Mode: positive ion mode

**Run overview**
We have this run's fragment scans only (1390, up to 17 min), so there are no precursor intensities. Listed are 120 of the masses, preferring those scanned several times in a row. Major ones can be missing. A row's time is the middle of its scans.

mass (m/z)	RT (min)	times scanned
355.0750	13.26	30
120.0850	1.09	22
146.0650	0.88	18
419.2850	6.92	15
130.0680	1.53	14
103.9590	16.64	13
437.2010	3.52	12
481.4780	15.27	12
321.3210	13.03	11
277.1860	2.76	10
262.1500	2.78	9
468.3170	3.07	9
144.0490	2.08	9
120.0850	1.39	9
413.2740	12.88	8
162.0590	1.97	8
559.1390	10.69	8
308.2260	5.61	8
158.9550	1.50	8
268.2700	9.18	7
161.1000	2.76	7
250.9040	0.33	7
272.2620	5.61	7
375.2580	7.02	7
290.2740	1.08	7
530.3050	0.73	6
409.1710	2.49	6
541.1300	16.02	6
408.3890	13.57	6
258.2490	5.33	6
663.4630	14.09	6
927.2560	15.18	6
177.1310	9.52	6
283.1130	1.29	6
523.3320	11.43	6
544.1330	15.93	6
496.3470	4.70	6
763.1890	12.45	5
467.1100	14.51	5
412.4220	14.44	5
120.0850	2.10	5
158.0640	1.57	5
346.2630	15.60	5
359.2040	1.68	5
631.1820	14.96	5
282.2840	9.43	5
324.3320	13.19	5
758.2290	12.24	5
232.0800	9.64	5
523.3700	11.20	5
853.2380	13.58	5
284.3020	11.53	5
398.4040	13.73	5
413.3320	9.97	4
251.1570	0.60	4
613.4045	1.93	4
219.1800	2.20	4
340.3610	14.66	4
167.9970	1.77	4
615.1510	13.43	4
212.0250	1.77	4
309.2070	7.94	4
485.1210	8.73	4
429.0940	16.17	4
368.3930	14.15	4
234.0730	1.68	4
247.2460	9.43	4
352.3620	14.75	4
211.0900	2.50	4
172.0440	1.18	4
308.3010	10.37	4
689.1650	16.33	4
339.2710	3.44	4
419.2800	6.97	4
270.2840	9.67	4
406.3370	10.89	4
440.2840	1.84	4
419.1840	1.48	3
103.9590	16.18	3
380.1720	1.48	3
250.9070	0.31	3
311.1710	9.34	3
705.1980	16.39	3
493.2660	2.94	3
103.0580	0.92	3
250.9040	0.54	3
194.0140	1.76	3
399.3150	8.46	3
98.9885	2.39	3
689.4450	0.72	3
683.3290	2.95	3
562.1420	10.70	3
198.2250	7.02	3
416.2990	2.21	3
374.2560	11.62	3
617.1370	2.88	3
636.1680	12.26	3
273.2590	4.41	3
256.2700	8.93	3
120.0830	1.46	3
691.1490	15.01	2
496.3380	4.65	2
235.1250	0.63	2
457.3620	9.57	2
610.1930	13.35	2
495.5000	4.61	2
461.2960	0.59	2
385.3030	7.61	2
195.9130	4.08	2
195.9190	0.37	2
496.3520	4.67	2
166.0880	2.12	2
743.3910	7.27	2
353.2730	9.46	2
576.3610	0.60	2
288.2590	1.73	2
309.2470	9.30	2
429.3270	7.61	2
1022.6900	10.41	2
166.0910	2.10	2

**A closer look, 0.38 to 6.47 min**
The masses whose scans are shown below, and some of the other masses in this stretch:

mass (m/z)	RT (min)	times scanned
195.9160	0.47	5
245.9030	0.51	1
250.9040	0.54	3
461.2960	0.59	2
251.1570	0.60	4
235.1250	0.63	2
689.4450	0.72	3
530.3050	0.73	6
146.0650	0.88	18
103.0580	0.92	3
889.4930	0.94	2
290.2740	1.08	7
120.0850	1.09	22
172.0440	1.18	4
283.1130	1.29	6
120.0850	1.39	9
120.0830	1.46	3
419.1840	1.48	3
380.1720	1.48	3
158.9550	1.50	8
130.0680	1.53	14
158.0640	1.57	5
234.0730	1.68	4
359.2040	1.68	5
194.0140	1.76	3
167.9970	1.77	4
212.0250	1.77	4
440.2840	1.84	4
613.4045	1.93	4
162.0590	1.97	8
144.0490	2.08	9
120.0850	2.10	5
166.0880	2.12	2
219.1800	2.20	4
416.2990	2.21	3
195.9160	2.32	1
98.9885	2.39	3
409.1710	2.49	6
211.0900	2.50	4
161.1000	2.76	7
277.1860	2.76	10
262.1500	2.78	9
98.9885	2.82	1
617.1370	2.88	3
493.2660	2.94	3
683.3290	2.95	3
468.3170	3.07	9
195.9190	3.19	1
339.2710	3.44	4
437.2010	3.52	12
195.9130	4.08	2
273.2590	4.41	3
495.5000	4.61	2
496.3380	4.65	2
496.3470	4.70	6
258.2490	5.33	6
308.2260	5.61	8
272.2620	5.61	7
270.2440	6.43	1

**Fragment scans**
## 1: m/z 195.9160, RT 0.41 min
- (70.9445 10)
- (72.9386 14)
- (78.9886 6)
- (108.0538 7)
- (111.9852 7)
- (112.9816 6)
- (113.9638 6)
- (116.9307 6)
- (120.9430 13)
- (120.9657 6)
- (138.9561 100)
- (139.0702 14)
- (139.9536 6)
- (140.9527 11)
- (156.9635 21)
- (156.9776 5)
Reads as inorganic or metal-containing ion.

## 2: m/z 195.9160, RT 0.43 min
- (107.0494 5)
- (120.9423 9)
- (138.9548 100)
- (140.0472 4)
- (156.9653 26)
Reads as inorganic or metal-containing ion.

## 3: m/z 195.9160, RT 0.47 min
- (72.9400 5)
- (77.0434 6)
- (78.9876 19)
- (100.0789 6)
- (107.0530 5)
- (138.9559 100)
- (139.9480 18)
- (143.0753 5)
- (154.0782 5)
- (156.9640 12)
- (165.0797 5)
Reads as inorganic or metal-containing ion.

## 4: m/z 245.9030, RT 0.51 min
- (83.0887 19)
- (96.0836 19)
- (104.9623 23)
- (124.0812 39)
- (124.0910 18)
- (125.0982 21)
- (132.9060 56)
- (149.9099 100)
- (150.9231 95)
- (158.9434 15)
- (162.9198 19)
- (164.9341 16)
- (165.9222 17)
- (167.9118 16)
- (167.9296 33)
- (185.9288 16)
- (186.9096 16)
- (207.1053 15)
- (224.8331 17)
Reads as inorganic or metal-containing ion.

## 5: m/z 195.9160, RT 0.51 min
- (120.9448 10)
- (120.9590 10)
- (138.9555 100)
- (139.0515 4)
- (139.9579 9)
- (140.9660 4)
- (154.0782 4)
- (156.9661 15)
Reads as inorganic or metal-containing ion.

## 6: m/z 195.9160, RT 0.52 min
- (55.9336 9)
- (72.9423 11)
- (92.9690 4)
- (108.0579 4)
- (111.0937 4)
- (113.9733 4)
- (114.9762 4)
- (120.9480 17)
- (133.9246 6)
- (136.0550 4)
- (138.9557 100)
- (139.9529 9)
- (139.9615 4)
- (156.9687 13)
Reads as inorganic or metal-containing ion.

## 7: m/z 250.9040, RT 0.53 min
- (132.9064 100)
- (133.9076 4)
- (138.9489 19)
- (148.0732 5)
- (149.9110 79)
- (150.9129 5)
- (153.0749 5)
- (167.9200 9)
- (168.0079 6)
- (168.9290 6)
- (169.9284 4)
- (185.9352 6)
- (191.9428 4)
Reads as inorganic or metal-containing ion.

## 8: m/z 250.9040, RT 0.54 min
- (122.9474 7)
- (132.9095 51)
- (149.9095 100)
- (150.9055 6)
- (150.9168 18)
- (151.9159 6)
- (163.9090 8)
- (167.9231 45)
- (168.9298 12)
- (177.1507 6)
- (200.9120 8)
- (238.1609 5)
Reads as inorganic or metal-containing ion.

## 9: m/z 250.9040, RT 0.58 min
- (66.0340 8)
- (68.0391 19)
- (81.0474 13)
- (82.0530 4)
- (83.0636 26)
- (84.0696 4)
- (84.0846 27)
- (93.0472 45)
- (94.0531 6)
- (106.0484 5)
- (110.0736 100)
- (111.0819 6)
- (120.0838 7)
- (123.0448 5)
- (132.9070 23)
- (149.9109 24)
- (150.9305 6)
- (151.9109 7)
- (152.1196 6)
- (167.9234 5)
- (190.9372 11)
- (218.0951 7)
Reads as inorganic or metal-containing ion. A better scan would help confirm this.

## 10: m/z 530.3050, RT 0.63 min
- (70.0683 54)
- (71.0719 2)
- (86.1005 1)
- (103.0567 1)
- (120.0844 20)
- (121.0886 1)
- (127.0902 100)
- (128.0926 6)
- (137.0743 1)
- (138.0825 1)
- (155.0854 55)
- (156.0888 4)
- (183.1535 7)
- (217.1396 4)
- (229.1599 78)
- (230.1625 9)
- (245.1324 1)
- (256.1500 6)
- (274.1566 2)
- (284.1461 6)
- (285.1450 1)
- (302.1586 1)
The ion is C27H40N5O6+. Much of the strong signal is not assigned to this ion.

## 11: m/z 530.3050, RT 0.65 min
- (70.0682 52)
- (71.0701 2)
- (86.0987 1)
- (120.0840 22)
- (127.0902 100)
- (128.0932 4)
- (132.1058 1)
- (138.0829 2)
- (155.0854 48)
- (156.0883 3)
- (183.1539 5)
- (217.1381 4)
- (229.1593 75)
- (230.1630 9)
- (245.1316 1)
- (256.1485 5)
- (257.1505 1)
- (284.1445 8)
The ion is C27H40N5O6+. Much of the strong signal is not assigned to this ion.

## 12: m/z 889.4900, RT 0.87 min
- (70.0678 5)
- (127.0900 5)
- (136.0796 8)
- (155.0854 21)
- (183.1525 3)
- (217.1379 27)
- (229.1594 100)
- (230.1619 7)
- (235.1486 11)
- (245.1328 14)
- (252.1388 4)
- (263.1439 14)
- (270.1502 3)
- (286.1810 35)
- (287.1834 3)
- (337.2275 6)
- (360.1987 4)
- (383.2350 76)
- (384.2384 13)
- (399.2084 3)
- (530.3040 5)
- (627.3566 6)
[M+H]+ of C46H64N8O10; a weak lead is CCC(C)C(NC(=O)C1CCCN1C(=O)CNC(=O)C1CCCN1C(=O)C(Cc1ccccc1)NC(=O)C1CCCN1C(=O)C(Cc1ccc(O)cc1)NC(=O)C(N)C(C)C)C(=O)O or something close to it. Class: Carboxylic acids and derivatives.
Annotated peaks: 155.0854: C12H11+; 229.1594: C16H21O+; 235.1486: C18H19+; 252.1388: C17H18NO+; 263.1439: C19H19O+; 286.1810: C18H24NO2+; 337.2275: C22H29N2O+; 627.3566: C37H47N4O5+
Candidates for C46H64N8O10 [M+H]+, with the chance of each: 0.37 CCC(C)C(NC(=O)C1CCCN1C(=O)CNC(=O)C1CCCN1C(=O)C(Cc1ccccc1)NC(=O)C1CCCN1C(=O)C(Cc1ccc(O)cc1)NC(=O)C(N)C(C)C)C(=O)O; 0.03 CCC(C)C(NC(=O)C1CCCN1C(=O)CNC(=O)C1CCCN1C(=O)C(Cc1ccccc1)NC(=O)C1CCCN1C(=O)C(NC(=O)C(N)Cc1ccc(O)cc1)C(C)C)C(=O)O (in silico); 0.60 something else

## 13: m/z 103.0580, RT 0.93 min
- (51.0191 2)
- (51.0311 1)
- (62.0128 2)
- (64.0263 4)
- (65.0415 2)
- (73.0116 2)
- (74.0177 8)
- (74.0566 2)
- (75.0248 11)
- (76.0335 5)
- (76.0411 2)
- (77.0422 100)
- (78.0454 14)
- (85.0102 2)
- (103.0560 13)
C5H11S+; most likely C5H10S as [M+H]+. No structure assigned.
Annotated peaks: 77.0422: C3H9S+ loss of C2H2
Candidates for C5H10S [M+H]+, with the chance of each: 0.22 Cyclopentanethiol, SC1CCCC1; 0.03 C#CS(C)(C)C; 0.75 something else

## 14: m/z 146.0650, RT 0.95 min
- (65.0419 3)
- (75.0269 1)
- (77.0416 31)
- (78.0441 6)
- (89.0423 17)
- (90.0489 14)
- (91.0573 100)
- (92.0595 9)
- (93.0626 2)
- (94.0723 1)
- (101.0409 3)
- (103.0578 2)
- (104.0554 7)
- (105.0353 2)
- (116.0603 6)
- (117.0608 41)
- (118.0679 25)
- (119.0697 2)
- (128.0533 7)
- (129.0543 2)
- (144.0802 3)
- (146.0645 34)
Best ion formula, uncertain: C6H12NOS+. This spectrum alone may not be enough to confirm it.
Annotated peaks: 77.0416: C3H9S+ loss of C3H3NO; 89.0423: C4H9S+ loss of C2H3NO; 91.0573: C4H11S+ loss of C2HNO; 118.0679: C5H12NS+ loss of CO; 128.0533: C6H10NS+ loss of H2O; 146.0645: C6H12NOS+ precursor

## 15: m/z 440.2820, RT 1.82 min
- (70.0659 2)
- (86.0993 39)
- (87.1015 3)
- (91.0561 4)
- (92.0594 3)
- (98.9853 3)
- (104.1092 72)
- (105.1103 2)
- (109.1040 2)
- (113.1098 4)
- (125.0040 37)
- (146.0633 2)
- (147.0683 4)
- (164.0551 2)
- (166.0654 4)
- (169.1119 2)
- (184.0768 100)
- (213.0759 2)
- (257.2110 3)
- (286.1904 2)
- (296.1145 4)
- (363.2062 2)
The ion is C20H43NO7P+.

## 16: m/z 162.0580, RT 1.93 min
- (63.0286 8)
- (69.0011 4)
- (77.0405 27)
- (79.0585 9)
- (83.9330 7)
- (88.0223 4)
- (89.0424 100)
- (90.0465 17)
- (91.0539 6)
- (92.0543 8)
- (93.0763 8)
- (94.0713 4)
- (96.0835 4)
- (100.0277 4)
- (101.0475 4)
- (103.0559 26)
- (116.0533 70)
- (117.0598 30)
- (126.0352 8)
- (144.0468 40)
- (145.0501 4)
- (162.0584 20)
C6H12NO2S+; most likely C6H11NO2S as [M+H]+. No structure assigned. A better scan would help confirm this.
Annotated peaks: 89.0424: C4H9S+ loss of C2H3NO2; 116.0533: C5H10NS+ loss of CH2O2; 144.0468: C6H10NOS+ loss of H2O; 162.0584: C6H12NO2S+ precursor

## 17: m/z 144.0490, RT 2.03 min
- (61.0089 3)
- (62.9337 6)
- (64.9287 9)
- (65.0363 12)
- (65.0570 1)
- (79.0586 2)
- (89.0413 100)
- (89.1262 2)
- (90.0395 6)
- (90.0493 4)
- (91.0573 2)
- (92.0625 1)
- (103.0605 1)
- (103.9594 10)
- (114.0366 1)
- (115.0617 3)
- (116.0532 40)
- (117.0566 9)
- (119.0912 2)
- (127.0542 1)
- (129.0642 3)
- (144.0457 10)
Best ion formula, uncertain: C6H10NOS+.
Annotated peaks: 89.0413: C4H9S+ loss of C2HNO; 116.0532: C5H10NS+ loss of CO

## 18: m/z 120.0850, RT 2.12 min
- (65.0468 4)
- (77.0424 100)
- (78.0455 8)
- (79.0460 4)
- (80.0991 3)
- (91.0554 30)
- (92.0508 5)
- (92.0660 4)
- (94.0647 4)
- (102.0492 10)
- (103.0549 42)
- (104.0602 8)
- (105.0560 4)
The ion is C5H14NS+. A better scan would help confirm this.
Annotated peaks: 77.0424: C3H9S+ loss of C2H5N

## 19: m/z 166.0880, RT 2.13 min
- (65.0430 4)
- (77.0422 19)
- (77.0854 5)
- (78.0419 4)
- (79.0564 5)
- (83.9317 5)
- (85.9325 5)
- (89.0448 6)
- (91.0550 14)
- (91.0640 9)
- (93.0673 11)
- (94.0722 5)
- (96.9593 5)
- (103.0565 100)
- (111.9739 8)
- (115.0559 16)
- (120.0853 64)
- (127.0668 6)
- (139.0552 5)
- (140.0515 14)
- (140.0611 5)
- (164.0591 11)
Best ion formula, uncertain: C9H12NO2+. A better scan would help confirm this. Much of the strong signal is not assigned to this ion.

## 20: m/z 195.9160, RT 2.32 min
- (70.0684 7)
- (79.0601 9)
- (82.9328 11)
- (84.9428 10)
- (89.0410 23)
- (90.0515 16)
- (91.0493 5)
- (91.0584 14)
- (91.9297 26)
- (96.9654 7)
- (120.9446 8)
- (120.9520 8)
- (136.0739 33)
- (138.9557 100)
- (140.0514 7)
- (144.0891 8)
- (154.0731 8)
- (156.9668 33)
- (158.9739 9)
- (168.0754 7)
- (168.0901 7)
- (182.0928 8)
Reads as inorganic or metal-containing ion. A better scan would help confirm this.

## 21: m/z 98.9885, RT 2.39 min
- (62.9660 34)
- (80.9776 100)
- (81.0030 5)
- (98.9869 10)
Reads as inorganic or metal-containing ion. A better scan would help confirm this.

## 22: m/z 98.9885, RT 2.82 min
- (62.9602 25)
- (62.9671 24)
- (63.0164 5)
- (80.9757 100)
Reads as inorganic or metal-containing ion. A better scan would help confirm this.

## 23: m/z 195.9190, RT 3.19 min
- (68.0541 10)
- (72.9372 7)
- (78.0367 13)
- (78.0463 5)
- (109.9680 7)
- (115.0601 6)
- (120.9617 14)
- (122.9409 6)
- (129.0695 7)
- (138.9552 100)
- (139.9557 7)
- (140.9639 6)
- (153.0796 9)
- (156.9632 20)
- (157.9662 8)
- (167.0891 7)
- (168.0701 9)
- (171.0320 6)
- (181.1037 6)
Reads as inorganic or metal-containing ion. A better scan would help confirm this.

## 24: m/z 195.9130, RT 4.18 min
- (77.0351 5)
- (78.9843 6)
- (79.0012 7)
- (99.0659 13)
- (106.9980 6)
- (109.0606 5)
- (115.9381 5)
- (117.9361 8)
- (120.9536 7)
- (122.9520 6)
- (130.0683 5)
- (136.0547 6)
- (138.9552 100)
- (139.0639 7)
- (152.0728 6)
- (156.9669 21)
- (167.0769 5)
Reads as inorganic or metal-containing ion. A better scan would help confirm this.

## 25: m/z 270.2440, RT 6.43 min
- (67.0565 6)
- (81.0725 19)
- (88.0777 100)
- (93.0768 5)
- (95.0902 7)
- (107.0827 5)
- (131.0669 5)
The ion is C16H32NO2+. Much of the strong signal is not assigned to this ion.

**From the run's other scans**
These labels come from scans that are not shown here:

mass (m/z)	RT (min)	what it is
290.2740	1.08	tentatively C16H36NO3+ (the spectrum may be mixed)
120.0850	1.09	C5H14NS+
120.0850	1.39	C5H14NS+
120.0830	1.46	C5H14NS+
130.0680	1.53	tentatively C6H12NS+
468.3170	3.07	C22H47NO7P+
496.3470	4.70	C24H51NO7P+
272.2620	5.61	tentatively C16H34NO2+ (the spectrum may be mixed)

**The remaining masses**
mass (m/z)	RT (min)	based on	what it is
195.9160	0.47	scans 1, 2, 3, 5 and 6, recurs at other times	probably an inorganic or metal-containing ion (perhaps background, or a peak's tail)
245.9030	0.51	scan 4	probably an inorganic or metal-containing ion
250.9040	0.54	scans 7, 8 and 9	probably an inorganic or metal-containing ion
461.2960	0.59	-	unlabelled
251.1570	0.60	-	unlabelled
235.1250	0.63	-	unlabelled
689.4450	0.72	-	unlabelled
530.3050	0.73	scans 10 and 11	probably C27H40N5O6+ (the spectrum may be mixed)
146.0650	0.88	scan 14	tentatively C6H12NOS+
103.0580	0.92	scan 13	probably C5H10S [M+H]+
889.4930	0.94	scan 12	tentatively CCC(C)C(NC(=O)C1CCCN1C(=O)CNC(=O)C1CCCN1C(=O)C(Cc1ccccc1)NC(=O)C1CCCN1C(=O)C(Cc1ccc(O)cc1)NC(=O)C(N)C(C)C)C(=O)O or an isomer, C46H64N8O10 [M+H]+
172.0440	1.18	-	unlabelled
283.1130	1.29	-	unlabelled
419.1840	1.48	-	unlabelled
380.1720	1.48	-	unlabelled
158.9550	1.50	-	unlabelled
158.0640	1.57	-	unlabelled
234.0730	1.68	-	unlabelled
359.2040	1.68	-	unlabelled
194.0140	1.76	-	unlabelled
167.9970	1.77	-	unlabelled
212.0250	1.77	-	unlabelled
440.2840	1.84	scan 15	probably C20H43NO7P+
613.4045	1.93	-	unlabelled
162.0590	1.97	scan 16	probably C6H11NO2S [M+H]+
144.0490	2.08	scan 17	tentatively C6H10NOS+
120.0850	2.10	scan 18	probably C5H14NS+
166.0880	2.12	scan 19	tentatively C9H12NO2+ (the spectrum may be mixed)
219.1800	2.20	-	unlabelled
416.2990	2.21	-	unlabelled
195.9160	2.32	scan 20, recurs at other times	probably an inorganic or metal-containing ion (perhaps background, or a peak's tail)
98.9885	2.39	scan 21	probably an inorganic or metal-containing ion
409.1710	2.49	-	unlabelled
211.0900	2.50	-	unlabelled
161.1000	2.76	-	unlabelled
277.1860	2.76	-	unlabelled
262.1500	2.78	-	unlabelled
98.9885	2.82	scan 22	probably an inorganic or metal-containing ion
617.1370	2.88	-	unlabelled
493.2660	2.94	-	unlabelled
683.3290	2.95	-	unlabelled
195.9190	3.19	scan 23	probably an inorganic or metal-containing ion
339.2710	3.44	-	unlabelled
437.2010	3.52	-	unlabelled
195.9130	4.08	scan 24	probably an inorganic or metal-containing ion
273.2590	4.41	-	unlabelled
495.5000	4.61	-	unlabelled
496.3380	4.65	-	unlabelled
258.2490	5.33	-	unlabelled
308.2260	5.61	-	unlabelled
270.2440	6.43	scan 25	probably C16H32NO2+ (the spectrum may be mixed)